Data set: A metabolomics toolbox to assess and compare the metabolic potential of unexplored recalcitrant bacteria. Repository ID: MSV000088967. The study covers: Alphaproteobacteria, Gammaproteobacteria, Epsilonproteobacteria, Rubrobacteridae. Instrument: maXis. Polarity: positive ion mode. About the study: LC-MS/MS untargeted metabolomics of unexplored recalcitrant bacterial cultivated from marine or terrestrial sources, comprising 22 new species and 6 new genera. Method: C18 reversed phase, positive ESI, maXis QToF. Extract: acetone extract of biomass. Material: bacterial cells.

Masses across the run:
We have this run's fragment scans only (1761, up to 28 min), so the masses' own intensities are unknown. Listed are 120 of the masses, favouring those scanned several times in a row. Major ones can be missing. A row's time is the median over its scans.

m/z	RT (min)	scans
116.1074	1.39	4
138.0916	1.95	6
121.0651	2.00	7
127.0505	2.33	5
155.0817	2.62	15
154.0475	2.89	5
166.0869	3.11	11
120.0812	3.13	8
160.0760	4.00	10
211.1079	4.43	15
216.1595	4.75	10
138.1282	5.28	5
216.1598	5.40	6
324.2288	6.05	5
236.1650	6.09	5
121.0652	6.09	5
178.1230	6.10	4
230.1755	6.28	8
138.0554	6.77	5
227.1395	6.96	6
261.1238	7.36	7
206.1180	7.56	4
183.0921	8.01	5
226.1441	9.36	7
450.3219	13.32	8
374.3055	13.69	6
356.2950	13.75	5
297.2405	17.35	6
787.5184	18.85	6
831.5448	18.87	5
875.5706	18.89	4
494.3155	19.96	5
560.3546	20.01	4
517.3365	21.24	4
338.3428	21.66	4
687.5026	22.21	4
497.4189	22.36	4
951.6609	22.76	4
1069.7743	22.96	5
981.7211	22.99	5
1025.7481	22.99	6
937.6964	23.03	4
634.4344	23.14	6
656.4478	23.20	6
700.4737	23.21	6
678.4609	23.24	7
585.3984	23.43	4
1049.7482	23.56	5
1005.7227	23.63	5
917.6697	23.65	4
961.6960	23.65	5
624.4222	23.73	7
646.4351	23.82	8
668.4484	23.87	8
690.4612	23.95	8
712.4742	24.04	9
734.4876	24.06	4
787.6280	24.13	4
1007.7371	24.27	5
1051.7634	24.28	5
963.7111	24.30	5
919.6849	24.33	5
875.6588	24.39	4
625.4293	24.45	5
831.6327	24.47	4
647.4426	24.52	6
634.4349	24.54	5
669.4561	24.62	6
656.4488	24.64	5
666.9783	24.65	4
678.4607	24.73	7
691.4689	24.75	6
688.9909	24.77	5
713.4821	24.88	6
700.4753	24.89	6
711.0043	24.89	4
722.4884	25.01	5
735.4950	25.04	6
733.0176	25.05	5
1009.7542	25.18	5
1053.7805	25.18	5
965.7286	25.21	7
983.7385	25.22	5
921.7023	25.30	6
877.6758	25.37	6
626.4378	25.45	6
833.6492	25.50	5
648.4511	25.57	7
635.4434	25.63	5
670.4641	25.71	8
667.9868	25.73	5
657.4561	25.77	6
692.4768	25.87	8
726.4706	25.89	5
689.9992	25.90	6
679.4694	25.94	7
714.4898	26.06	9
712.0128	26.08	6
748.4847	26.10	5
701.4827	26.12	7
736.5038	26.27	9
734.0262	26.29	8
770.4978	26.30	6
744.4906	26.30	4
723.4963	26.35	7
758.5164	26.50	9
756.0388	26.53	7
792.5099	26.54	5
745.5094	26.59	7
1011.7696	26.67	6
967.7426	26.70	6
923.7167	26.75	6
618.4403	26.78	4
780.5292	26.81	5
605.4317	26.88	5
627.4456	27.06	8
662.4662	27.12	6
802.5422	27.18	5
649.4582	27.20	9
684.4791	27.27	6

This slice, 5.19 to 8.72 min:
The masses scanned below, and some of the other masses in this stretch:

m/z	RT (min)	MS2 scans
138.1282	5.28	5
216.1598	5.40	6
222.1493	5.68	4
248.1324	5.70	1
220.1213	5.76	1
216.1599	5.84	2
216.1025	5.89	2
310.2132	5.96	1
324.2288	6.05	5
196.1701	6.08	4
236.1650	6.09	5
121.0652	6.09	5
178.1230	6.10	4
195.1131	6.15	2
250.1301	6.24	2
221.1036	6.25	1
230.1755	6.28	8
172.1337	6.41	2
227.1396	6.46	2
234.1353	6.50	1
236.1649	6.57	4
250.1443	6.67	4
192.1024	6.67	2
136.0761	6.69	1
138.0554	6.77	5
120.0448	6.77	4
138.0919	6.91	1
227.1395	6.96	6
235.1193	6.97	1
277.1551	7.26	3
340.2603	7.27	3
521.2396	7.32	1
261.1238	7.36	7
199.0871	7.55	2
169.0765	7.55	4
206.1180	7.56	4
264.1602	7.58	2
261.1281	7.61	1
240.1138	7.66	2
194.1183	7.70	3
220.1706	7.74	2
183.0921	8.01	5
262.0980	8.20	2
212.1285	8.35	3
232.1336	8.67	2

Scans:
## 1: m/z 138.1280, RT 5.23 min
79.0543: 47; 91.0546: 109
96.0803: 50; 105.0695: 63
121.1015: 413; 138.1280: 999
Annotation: Likely formula C9H15N ([M+H]+, ion C9H16N+).
Peaks:
- m/z 79.0543 C6H7+ (loss of C3H9N)
- m/z 96.0803 C6H10N+ (loss of C3H6)
- m/z 121.1015 C9H13+ (loss of NH3)
- m/z 138.1280 precursor
Possible structures for C9H15N [M+H]+ (probability):
- (3,6-dimethylcyclohexa-1,5-dien-1-yl)methanamine, CC1=CCC(C)C=C1CN 8%
- (4,6-dimethylcyclohexa-1,5-dien-1-yl)methanamine, CC1=CC(C)CC=C1CN 4%
- (2,6-dimethylcyclohexa-1,5-dien-1-yl)methanamine, CC1=CCCC(C)=C1CN 3%
- none of these 85%

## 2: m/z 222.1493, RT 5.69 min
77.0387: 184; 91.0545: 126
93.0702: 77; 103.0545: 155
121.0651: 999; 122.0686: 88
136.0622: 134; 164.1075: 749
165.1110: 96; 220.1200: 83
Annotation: Ion formula C13H20NO2+; adduct and structure open. Likely class: Phenols.
Peaks:
- m/z 77.0387 C6H5+
- m/z 91.0545 C7H7+
- m/z 93.0702 C7H9+
- m/z 103.0545 C8H7+
- m/z 121.0651 C8H9O+
- m/z 164.1075 C10H14NO+ (loss of C3H6O)

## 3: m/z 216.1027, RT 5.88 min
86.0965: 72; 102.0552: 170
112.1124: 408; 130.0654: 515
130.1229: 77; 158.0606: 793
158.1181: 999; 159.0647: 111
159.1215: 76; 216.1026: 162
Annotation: Ion formula probably C13H14NO2+.

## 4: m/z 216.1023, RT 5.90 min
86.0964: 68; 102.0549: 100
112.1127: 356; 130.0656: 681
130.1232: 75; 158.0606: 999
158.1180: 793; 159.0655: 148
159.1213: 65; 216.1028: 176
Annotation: Ion formula probably C13H14NO2+.
Peaks:
- m/z 102.0549 C4H8NO2+
- m/z 130.0656 C9H8N+ (loss of C4H6O2)
- m/z 158.0606 C10H8NO+ (loss of C3H6O)
- m/z 216.1028 precursor

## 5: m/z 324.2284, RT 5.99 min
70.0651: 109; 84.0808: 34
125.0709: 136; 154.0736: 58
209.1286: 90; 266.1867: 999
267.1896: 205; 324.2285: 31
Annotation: Ion formula probably C17H30N3O3+.
Peaks:
- m/z 70.0651 C4H8N+
- m/z 125.0709 C6H9N2O+
- m/z 209.1286 C11H17N2O2+
- m/z 266.1867 C14H24N3O2+ (loss of C3H6O)
- m/z 324.2285 precursor

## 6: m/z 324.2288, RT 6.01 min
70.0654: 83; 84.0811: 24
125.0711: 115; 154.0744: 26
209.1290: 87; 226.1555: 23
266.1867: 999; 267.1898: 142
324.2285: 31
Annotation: Ion formula probably C17H30N3O3+.
Peaks:
- m/z 70.0654 C4H8N+
- m/z 125.0711 C6H9N2O+
- m/z 209.1290 C11H17N2O2+
- m/z 266.1867 C14H24N3O2+ (loss of C3H6O)
- m/z 324.2285 precursor

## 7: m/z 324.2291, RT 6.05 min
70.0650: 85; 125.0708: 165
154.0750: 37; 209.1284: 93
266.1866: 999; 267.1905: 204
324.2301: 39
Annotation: Ion formula probably C17H30N3O3+.
Peaks:
- m/z 70.0650 C4H8N+
- m/z 125.0708 C6H9N2O+
- m/z 209.1284 C11H17N2O2+
- m/z 266.1866 C14H24N3O2+ (loss of C3H6O)
- m/z 324.2301 precursor

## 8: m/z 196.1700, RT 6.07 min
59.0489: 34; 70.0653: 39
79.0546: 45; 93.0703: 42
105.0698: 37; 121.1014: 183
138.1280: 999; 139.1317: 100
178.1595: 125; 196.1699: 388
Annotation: Ion formula C12H22NO+; adduct and structure open.
Peaks:
- m/z 79.0546 C6H7+
- m/z 93.0703 C7H9+
- m/z 121.1014 C9H13+ (loss of C3H9NO)
- m/z 138.1280 C9H16N+ (loss of C3H6O)
- m/z 178.1595 C12H20N+ (loss of H2O)
- m/z 196.1699 precursor

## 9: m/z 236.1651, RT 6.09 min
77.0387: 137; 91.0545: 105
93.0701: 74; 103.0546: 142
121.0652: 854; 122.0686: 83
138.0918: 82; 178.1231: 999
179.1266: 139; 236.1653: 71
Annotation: Likely formula C14H21NO2 ([M+H]+, ion C14H22NO2+).
Peaks:
- m/z 77.0387 C6H5+
- m/z 91.0545 C7H7+
- m/z 93.0701 C7H9+
- m/z 103.0546 C8H7+
- m/z 121.0652 C8H9O+
- m/z 138.0918 C8H12NO+ (loss of C6H10O)
- m/z 178.1231 C11H16NO+ (loss of C3H6O)
- m/z 236.1653 precursor

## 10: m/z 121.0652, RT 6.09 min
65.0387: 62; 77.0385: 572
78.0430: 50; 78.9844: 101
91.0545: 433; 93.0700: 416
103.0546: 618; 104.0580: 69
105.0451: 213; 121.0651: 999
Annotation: Ion formula C8H9O+; adduct and structure open.
Peaks:
- m/z 65.0387 C5H5+ (loss of C3H4O)
- m/z 77.0385 C6H5+ (loss of C2H4O)
- m/z 91.0545 C7H7+ (loss of CH2O)
- m/z 93.0700 C7H9+ (loss of CO)
- m/z 103.0546 C8H7+ (loss of H2O)
- m/z 121.0651 precursor

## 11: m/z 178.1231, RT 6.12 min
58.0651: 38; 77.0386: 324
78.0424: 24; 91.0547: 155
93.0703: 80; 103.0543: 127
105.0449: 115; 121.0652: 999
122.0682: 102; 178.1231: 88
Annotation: Ion formula C11H16NO+; adduct and structure open.
Peaks:
- m/z 77.0386 C6H5+
- m/z 91.0547 C7H7+ (loss of C4H9NO)
- m/z 93.0703 C7H9+ (loss of C4H7NO)
- m/z 103.0543 C8H7+ (loss of C3H9NO)
- m/z 121.0652 C8H9O+ (loss of C3H7N)
- m/z 178.1231 precursor

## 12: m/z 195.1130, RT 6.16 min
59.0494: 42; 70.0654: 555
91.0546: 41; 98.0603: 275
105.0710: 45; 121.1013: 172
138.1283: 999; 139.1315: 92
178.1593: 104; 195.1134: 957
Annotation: Likely formula C10H14N2O2 ([M+H]+, ion C10H15N2O2+).

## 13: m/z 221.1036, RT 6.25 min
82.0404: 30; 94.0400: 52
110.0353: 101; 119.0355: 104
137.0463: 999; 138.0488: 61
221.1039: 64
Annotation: Likely formula C10H12N4O2 ([M+H]+, ion C10H13N4O2+). Likely class: Imidazopyrimidines.
Peaks:
- m/z 94.0400 C4H4N3+
- m/z 110.0353 C4H4N3O+
- m/z 119.0355 C5H3N4+
- m/z 137.0463 C5H5N4O+ (loss of C5H8O)
- m/z 221.1039 precursor
Possible structures for C10H12N4O2 [M+H]+ (probability):
- 2-(6-oxo-1H-purin-9-yl)pentanal, CCCC(C=O)n1cnc2c(=O)[nH]cnc21 28%
- 9-[(E)-4-hydroxy-3-methylbut-2-enyl]-1H-purin-6-one, CC(=CCn1cnc2c(=O)[nH]cnc21)CO 13%
- 2-(6-oxo-1H-purin-7-yl)pentanal, CCCC(C=O)n1cnc2nc[nH]c(=O)c21 9%
- 9-(4-oxopentan-2-yl)-1H-purin-6-one, CC(=O)CC(C)n1cnc2c(=O)[nH]cnc21 7%
- 7-(4-oxopentan-2-yl)-1H-purin-6-one, CC(=O)CC(C)n1cnc2nc[nH]c(=O)c21 5%
- none of these 38%

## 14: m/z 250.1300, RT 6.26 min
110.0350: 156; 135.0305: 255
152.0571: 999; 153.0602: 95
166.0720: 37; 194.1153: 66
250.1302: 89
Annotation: Likely formula C11H15N5O2 ([M+H]+, ion C11H16N5O2+). Likely class: Imidazopyrimidines.
Peaks:
- m/z 110.0350 C4H4N3O+
- m/z 135.0305 C5H3N4O+
- m/z 152.0571 C5H6N5O+ (loss of C6H10O)
- m/z 250.1302 precursor

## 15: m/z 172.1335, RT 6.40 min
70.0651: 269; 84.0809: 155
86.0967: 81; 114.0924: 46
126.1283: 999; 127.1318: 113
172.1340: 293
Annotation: Ion formula C9H18NO2+; adduct and structure open. Likely class: Carboxylic acids and derivatives.
Peaks:
- m/z 70.0651 C4H8N+
- m/z 84.0809 C5H10N+ (loss of C4H8O2)
- m/z 86.0967 C5H12N+ (loss of C4H6O2)
- m/z 114.0924 C6H12NO+ (loss of C3H6O)
- m/z 126.1283 C8H16N+ (loss of CH2O2)
- m/z 172.1340 precursor

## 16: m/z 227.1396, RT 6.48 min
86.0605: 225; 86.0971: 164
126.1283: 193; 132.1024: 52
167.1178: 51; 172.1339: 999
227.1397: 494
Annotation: [M+H]+ of C11H18N2O3; a weak lead is cyclo(L-Leu-L-4-Hyp), CC(C)CC1NC(=O)C2CC(O)CN2C1=O or something close to it. Likely class: Carboxylic acids and derivatives.
Peaks:
- m/z 86.0605 C4H8NO+
- m/z 86.0971 C5H12N+
- m/z 126.1283 C8H16N+
- m/z 132.1024 C6H14NO2+ (loss of C5H5NO)
- m/z 167.1178 C9H15N2O+ (loss of C2H4O2)
- m/z 172.1339 C9H18NO2+ (loss of C2HNO)
- m/z 227.1397 precursor
Possible structures for C11H18N2O3 [M+H]+ (probability):
- cyclo(L-Leu-L-4-Hyp), CC(C)CC1NC(=O)C2CC(O)CN2C1=O 19%
- CC(C)CC1NC(=O)C2C(O)CCN2C1=O 10%
- CC(C)CC1N=C(O)C2CCC(O)N2C1=O 4%
- CCC(C)C1NC(=O)C2CCC(O)N2C1=O 3%
- none of these 64%

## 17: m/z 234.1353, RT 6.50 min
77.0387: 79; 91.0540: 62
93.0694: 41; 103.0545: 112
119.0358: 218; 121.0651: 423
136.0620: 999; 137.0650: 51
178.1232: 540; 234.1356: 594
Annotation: Ion formula probably C11H16N5O+. This scan alone may not settle the call.
Peaks:
- m/z 77.0387 C6H5+
- m/z 91.0540 C7H7+
- m/z 93.0694 C7H9+
- m/z 103.0545 C8H7+
- m/z 119.0358 C5H3N4+
- m/z 121.0651 C8H9O+
- m/z 136.0620 C5H6N5+ (loss of C6H10O)
- m/z 234.1356 precursor

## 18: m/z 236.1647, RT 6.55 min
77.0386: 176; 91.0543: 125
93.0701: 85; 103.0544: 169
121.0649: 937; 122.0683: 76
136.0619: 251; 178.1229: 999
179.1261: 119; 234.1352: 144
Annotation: Likely formula C14H21NO2 ([M+H]+, ion C14H22NO2+).
Peaks:
- m/z 77.0386 C6H5+
- m/z 91.0543 C7H7+
- m/z 93.0701 C7H9+
- m/z 103.0544 C8H7+
- m/z 121.0649 C8H9O+
- m/z 178.1229 C11H16NO+ (loss of C3H6O)

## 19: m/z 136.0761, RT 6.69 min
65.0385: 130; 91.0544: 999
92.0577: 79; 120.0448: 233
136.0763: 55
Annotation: Ion formula C8H10NO+; adduct and structure open.
Peaks:
- m/z 65.0385 C5H5+ (loss of C3H5NO)
- m/z 91.0544 C7H7+ (loss of CH3NO)
- m/z 120.0448 C7H6NO+ (loss of CH4)
- m/z 136.0763 precursor

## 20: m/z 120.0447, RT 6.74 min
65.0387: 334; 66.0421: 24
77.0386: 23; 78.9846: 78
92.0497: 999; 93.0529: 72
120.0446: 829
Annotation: Ion formula C7H6NO+; adduct and structure open.
Peaks:
- m/z 65.0387 C5H5+ (loss of C2HNO)
- m/z 92.0497 C6H6N+ (loss of CO)
- m/z 120.0446 precursor

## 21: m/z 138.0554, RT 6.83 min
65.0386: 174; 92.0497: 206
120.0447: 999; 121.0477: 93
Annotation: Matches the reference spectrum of 2-Aminobenzoic acid. Formula C7H7NO2, ion [M+H]+, structure Nc1ccccc1C(=O)O. (Benzene and substituted derivatives).
Peaks:
- m/z 65.0386 C5H5+ (loss of C2H3NO2)
- m/z 92.0497 C6H6N+ (loss of CH2O2)
- m/z 120.0447 C7H6NO+ (loss of H2O)

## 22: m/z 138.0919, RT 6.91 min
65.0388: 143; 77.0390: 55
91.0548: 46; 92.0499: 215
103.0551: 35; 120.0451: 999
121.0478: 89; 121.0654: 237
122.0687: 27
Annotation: Ion formula C8H12NO+; adduct and structure open. Much of the strong signal is not assigned to this ion.

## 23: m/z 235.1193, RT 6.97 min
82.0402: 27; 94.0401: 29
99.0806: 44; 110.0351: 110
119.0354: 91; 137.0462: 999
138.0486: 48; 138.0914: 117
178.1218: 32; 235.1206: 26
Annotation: Likely formula C11H14N4O2 ([M+H]+, ion C11H15N4O2+). Likely class: Imidazopyrimidines.
Peaks:
- m/z 99.0806 C6H11O+
- m/z 110.0351 C4H4N3O+
- m/z 119.0354 C5H3N4+
- m/z 137.0462 C5H5N4O+ (loss of C6H10O)
- m/z 138.0914 C8H12NO+ (loss of C3H3N3O)
- m/z 235.1206 precursor

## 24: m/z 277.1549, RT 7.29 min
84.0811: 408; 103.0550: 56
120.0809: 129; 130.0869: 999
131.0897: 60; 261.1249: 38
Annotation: Likely formula C15H20N2O3 ([M+H]+, ion C15H21N2O3+). Likely class: Carboxylic acids and derivatives.
Peaks:
- m/z 84.0811 C5H10N+
- m/z 103.0550 C8H7+
- m/z 120.0809 C8H10N+
- m/z 130.0869 C6H12NO2+
Possible structures for C15H20N2O3 [M+H]+ (probability):
- NC(Cc1ccccc1)C(=O)N1CCCCC1C(=O)O 6%
- CC1(C(=O)O)CCCN1C(=O)C(N)Cc1ccccc1 5%
- CC(C(=O)O)N1C(=O)C(Cc2ccccc2)NC1(C)C 4%
- none of these 85%

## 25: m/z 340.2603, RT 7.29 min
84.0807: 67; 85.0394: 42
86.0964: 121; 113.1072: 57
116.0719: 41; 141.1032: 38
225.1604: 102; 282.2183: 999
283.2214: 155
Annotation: Candidate ion formulas, none certain: C18H34N3O3+, score 0.73. Top candidate: [M+H]+ of C18H33N3O3. If C18H34N3O3+: assigned product ions: 282.2183 C15H28N3O2+, 225.1604 C12H21N2O2+, 116.0719 C5H10NO2+, 113.1072 C6H13N2+, 86.0964 C5H12N+, 85.0394 C3H5N2O+, 84.0807 C5H10N+. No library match.

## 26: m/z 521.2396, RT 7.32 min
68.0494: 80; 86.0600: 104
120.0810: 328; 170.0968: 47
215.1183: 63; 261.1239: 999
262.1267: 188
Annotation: Ion formula C28H33N4O6+; adduct and structure open. Likely class: Carboxylic acids and derivatives.
Peaks:
- m/z 68.0494 C4H6N+
- m/z 86.0600 C4H8NO+
- m/z 120.0810 C8H10N+
- m/z 170.0968 C12H12N+
- m/z 215.1183 C13H15N2O+
- m/z 261.1239 C14H17N2O3+

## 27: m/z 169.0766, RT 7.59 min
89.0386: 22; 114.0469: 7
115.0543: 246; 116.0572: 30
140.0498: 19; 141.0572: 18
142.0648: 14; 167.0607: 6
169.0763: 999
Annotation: Putatively Norharman (C11H8N2, [M+H]+): c12ccccc1[nH]c1cnccc12. Belongs to Organoheterocyclic compounds / Indoles and derivatives.
Peaks:
- m/z 89.0386 C7H5+ (loss of C4H4N2)
- m/z 115.0543 C9H7+ (loss of C2H2N2)
- m/z 140.0498 C10H6N+ (loss of CH3N)
- m/z 142.0648 C10H8N+ (loss of HCN)
- m/z 169.0763 precursor

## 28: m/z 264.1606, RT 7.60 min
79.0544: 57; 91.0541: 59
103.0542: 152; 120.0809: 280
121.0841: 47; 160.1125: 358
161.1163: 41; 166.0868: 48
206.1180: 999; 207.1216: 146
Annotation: Likely formula C15H21NO3 ([M+H]+, ion C15H22NO3+). Likely class: Carboxylic acids and derivatives.
Peaks:
- m/z 79.0544 C6H7+
- m/z 91.0541 C7H7+
- m/z 103.0542 C8H7+
- m/z 120.0809 C8H10N+
- m/z 160.1125 C11H14N+
- m/z 166.0868 C9H12NO2+ (loss of C6H10O)
- m/z 206.1180 C12H16NO2+ (loss of C3H6O)
Possible structures for C15H21NO3 [M+H]+ (probability):
- CC(=O)CC(C)(C)NC(Cc1ccccc1)C(=O)O (in silico) 11%
- none of these 89%

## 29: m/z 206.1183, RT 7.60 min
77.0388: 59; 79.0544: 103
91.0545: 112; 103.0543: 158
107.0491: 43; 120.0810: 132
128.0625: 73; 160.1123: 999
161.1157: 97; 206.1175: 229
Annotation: Ion formula C12H16NO2+; adduct and structure open. Likely class: Carboxylic acids and derivatives.
Peaks:
- m/z 77.0388 C6H5+
- m/z 79.0544 C6H7+
- m/z 91.0545 C7H7+
- m/z 103.0543 C8H7+
- m/z 107.0491 C7H7O+ (loss of C5H9NO)
- m/z 120.0810 C8H10N+ (loss of C4H6O2)
- m/z 160.1123 C11H14N+ (loss of CH2O2)
- m/z 206.1175 precursor

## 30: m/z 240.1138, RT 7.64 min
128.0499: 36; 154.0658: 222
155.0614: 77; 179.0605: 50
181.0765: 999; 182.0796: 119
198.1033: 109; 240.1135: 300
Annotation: Likely formula C14H13N3O ([M+H]+, ion C14H14N3O+).
Peaks:
- m/z 154.0658 C11H8N+ (loss of C3H6N2O)
- m/z 155.0614 C10H7N2+ (loss of C4H7NO)
- m/z 179.0605 C12H7N2+ (loss of C2H7NO)
- m/z 181.0765 C12H9N2+ (loss of C2H5NO)
- m/z 198.1033 C12H12N3+ (loss of C2H2O)
- m/z 240.1135 precursor
Possible structures for C14H13N3O [M+H]+ (probability):
- CC(=O)NCc1nccc2c1[nH]c1ccccc12 (in silico) 17%
- N-[3-(5-cyano-1H-indol-3-yl)prop-2-enyl]acetamide, CC(=O)NCC=Cc1c[nH]c2ccc(C#N)cc12 4%
- none of these 79%

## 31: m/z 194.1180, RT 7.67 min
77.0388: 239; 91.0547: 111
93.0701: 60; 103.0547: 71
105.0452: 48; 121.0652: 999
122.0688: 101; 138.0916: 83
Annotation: Ion formula C11H16NO2+; adduct and structure open. Likely class: Phenols.
Peaks:
- m/z 77.0388 C6H5+
- m/z 91.0547 C7H7+
- m/z 93.0701 C7H9+
- m/z 103.0547 C8H7+ (loss of C3H9NO2)
- m/z 121.0652 C8H9O+ (loss of C3H7NO)
- m/z 138.0916 C8H12NO+ (loss of C3H4O)

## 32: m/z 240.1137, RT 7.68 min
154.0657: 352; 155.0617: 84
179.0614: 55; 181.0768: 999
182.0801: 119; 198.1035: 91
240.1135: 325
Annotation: Likely formula C14H13N3O ([M+H]+, ion C14H14N3O+).
Peaks:
- m/z 154.0657 C11H8N+ (loss of C3H6N2O)
- m/z 155.0617 C10H7N2+ (loss of C4H7NO)
- m/z 179.0614 C12H7N2+ (loss of C2H7NO)
- m/z 181.0768 C12H9N2+ (loss of C2H5NO)
- m/z 198.1035 C12H12N3+ (loss of C2H2O)
- m/z 240.1135 precursor
Possible structures for C14H13N3O [M+H]+ (probability):
- CC(=O)NCc1nccc2c1[nH]c1ccccc12 (in silico) 17%
- N-[3-(5-cyano-1H-indol-3-yl)prop-2-enyl]acetamide, CC(=O)NCC=Cc1c[nH]c2ccc(C#N)cc12 4%
- none of these 79%

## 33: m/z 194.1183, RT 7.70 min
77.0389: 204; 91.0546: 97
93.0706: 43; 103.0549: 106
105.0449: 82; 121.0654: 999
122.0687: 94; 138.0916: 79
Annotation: Ion formula C11H16NO2+; adduct and structure open. Likely class: Phenols.
Peaks:
- m/z 77.0389 C6H5+
- m/z 91.0546 C7H7+
- m/z 93.0706 C7H9+
- m/z 103.0549 C8H7+ (loss of C3H9NO2)
- m/z 121.0654 C8H9O+ (loss of C3H7NO)
- m/z 138.0916 C8H12NO+ (loss of C3H4O)

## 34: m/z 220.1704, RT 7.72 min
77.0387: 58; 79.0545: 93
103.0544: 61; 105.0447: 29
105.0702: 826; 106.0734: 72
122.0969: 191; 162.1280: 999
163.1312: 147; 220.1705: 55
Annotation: Likely formula C14H21NO ([M+H]+, ion C14H22NO+). Likely class: Benzene and substituted derivatives.
Peaks:
- m/z 77.0387 C6H5+
- m/z 79.0545 C6H7+
- m/z 103.0544 C8H7+
- m/z 105.0702 C8H9+
- m/z 122.0969 C8H12N+ (loss of C6H10O)
- m/z 162.1280 C11H16N+ (loss of C3H6O)
- m/z 220.1705 precursor
Possible structures for C14H21NO [M+H]+ (probability):
- CC(=O)CC(C)(C)NCCc1ccccc1 (in silico) 22%
- none of these 78%

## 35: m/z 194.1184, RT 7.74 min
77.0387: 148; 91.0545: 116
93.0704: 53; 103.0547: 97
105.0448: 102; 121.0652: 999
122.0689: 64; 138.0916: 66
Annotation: Ion formula C11H16NO2+; adduct and structure open. Likely class: Phenols.
Peaks:
- m/z 77.0387 C6H5+
- m/z 91.0545 C7H7+
- m/z 93.0704 C7H9+
- m/z 103.0547 C8H7+ (loss of C3H9NO2)
- m/z 121.0652 C8H9O+ (loss of C3H7NO)
- m/z 138.0916 C8H12NO+ (loss of C3H4O)

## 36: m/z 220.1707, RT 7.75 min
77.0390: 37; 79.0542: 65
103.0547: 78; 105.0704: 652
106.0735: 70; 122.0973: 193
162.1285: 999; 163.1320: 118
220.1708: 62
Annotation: Likely formula C14H21NO ([M+H]+, ion C14H22NO+). Likely class: Benzene and substituted derivatives.
Peaks:
- m/z 79.0542 C6H7+
- m/z 103.0547 C8H7+
- m/z 105.0704 C8H9+
- m/z 122.0973 C8H12N+ (loss of C6H10O)
- m/z 162.1285 C11H16N+ (loss of C3H6O)
- m/z 220.1708 precursor
Possible structures for C14H21NO [M+H]+ (probability):
- CC(=O)CC(C)(C)NCCc1ccccc1 (in silico) 22%
- none of these 78%

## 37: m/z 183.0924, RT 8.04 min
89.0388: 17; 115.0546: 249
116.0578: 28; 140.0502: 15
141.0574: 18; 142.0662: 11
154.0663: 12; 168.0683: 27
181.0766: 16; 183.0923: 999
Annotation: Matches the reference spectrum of Harman. Formula C12H10N2, ion [M+H]+, structure Cc1nccc2c1[nH]c1ccccc12. (Alkaloids and derivatives / Harmala alkaloids).
Peaks:
- m/z 89.0388 C7H5+ (loss of C5H6N2)
- m/z 115.0546 C9H7+ (loss of C3H4N2)
- m/z 140.0502 C10H6N+ (loss of C2H5N)
- m/z 142.0662 C10H8N+ (loss of C2H3N)
- m/z 154.0663 C11H8N+ (loss of CH3N)
- m/z 168.0683 C11H8N2+•
- m/z 183.0923 precursor

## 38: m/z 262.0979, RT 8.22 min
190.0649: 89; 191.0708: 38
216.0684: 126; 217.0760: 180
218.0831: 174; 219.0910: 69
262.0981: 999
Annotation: Likely formula C16H11N3O ([M+H]+, ion C16H12N3O+).
Peaks:
- m/z 190.0649 C14H8N+ (loss of C2H4N2O)
- m/z 216.0684 C15H8N2+•
- m/z 217.0760 C15H9N2+ (loss of CH3NO)
- m/z 218.0831 C15H10N2+•
- m/z 219.0910 C15H11N2+ (loss of HNCO)
- m/z 262.0981 precursor
Possible structures for C16H11N3O [M+H]+ (probability):
- 10H-indolo[3,2-b]quinoline-11-carboxamide, NC(=O)c1c2ccccc2nc2c1[nH]c1ccccc12 25%
- none of these 75%

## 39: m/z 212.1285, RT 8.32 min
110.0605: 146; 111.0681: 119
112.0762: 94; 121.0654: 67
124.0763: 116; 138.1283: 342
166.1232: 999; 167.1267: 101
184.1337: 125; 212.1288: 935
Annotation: Likely formula C11H17NO3 ([M+H]+, ion C11H18NO3+). Likely class: Carboxylic acids and derivatives.
Peaks:
- m/z 110.0605 C6H8NO+
- m/z 112.0762 C6H10NO+
- m/z 121.0654 C8H9O+ (loss of C3H9NO2)
- m/z 124.0763 C7H10NO+ (loss of C4H8O2)
- m/z 138.1283 C9H16N+ (loss of C2H2O3)
- m/z 166.1232 C10H16NO+ (loss of CH2O2)
- m/z 184.1337 C10H18NO2+ (loss of CO)
- m/z 212.1288 precursor

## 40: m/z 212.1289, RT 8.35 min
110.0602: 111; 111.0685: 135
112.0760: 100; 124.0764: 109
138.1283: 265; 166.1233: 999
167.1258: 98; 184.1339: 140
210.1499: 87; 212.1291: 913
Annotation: Likely formula C11H17NO3 ([M+H]+, ion C11H18NO3+). Likely class: Carboxylic acids and derivatives.
Peaks:
- m/z 110.0602 C6H8NO+
- m/z 112.0760 C6H10NO+
- m/z 124.0764 C7H10NO+ (loss of C4H8O2)
- m/z 138.1283 C9H16N+ (loss of C2H2O3)
- m/z 166.1233 C10H16NO+ (loss of CH2O2)
- m/z 184.1339 C10H18NO2+ (loss of CO)
- m/z 212.1291 precursor

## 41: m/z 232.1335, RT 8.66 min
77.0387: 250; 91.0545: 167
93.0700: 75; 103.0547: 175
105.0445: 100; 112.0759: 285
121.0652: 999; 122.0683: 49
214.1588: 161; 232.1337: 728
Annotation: Ion formula C14H18NO2+; adduct and structure open.
Peaks:
- m/z 77.0387 C6H5+
- m/z 91.0545 C7H7+
- m/z 93.0700 C7H9+
- m/z 103.0547 C8H7+
- m/z 112.0759 C6H10NO+
- m/z 121.0652 C8H9O+
- m/z 232.1337 precursor

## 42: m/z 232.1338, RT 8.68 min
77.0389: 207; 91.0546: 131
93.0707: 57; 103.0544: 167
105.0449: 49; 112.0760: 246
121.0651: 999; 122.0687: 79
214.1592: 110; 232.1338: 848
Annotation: Ion formula C14H18NO2+; adduct and structure open.
Peaks:
- m/z 77.0389 C6H5+
- m/z 91.0546 C7H7+
- m/z 93.0707 C7H9+
- m/z 103.0544 C8H7+
- m/z 112.0760 C6H10NO+
- m/z 121.0651 C8H9O+
- m/z 232.1338 precursor

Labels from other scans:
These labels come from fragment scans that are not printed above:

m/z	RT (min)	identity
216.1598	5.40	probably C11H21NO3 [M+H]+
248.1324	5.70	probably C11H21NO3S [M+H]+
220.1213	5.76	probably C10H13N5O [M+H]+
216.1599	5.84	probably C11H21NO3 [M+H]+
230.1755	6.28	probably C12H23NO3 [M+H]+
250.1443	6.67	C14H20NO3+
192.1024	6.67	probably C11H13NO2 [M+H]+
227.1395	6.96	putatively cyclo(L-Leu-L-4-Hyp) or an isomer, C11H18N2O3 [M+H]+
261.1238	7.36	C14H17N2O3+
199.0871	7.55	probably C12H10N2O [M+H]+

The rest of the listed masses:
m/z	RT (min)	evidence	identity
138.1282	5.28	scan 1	probably C9H15N [M+H]+
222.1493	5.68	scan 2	C13H20NO2+
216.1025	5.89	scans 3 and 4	tentatively C13H14NO2+
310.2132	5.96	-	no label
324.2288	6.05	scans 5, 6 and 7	tentatively C17H30N3O3+
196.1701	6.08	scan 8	C12H22NO+
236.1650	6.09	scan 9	probably C14H21NO2 [M+H]+
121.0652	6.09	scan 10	C8H9O+
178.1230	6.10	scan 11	C11H16NO+
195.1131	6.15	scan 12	probably C10H14N2O2 [M+H]+
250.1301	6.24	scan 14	probably C11H15N5O2 [M+H]+
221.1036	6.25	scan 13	probably C10H12N4O2 [M+H]+
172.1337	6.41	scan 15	C9H18NO2+
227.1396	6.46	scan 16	tentatively cyclo(L-Leu-L-4-Hyp) or an isomer, C11H18N2O3 [M+H]+
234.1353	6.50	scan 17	tentatively C11H16N5O+
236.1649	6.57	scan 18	probably C14H21NO2 [M+H]+
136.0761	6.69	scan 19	C8H10NO+
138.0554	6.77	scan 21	putatively 2-Aminobenzoic acid, C7H7NO2 [M+H]+
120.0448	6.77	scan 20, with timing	probably [M+H-H2O]+ of the molecule that gives 138.0554 (putatively 2-Aminobenzoic acid)
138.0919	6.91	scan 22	probably C8H12NO+ (the spectrum may be mixed)
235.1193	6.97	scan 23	probably C11H14N4O2 [M+H]+
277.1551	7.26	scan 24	probably C15H20N2O3 [M+H]+
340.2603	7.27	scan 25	no label
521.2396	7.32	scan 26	C28H33N4O6+
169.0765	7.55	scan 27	putatively Norharman, C11H8N2 [M+H]+
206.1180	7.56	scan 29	C12H16NO2+
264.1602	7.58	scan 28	probably C15H21NO3 [M+H]+
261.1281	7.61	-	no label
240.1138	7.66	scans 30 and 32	probably C14H13N3O [M+H]+
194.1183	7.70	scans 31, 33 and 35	C11H16NO2+
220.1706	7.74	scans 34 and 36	probably C14H21NO [M+H]+
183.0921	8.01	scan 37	putatively Harman, C12H10N2 [M+H]+
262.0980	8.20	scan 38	probably C16H11N3O [M+H]+
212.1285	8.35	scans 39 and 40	probably C11H17NO3 [M+H]+
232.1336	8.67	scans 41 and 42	C14H18NO2+

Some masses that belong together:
- At 6.77 min, 2 masses probably come from one molecule, putatively 2-Aminobenzoic acid (C7H7NO2): 138.0554 [M+H]+ and 120.0448 [M+H-H2O]+.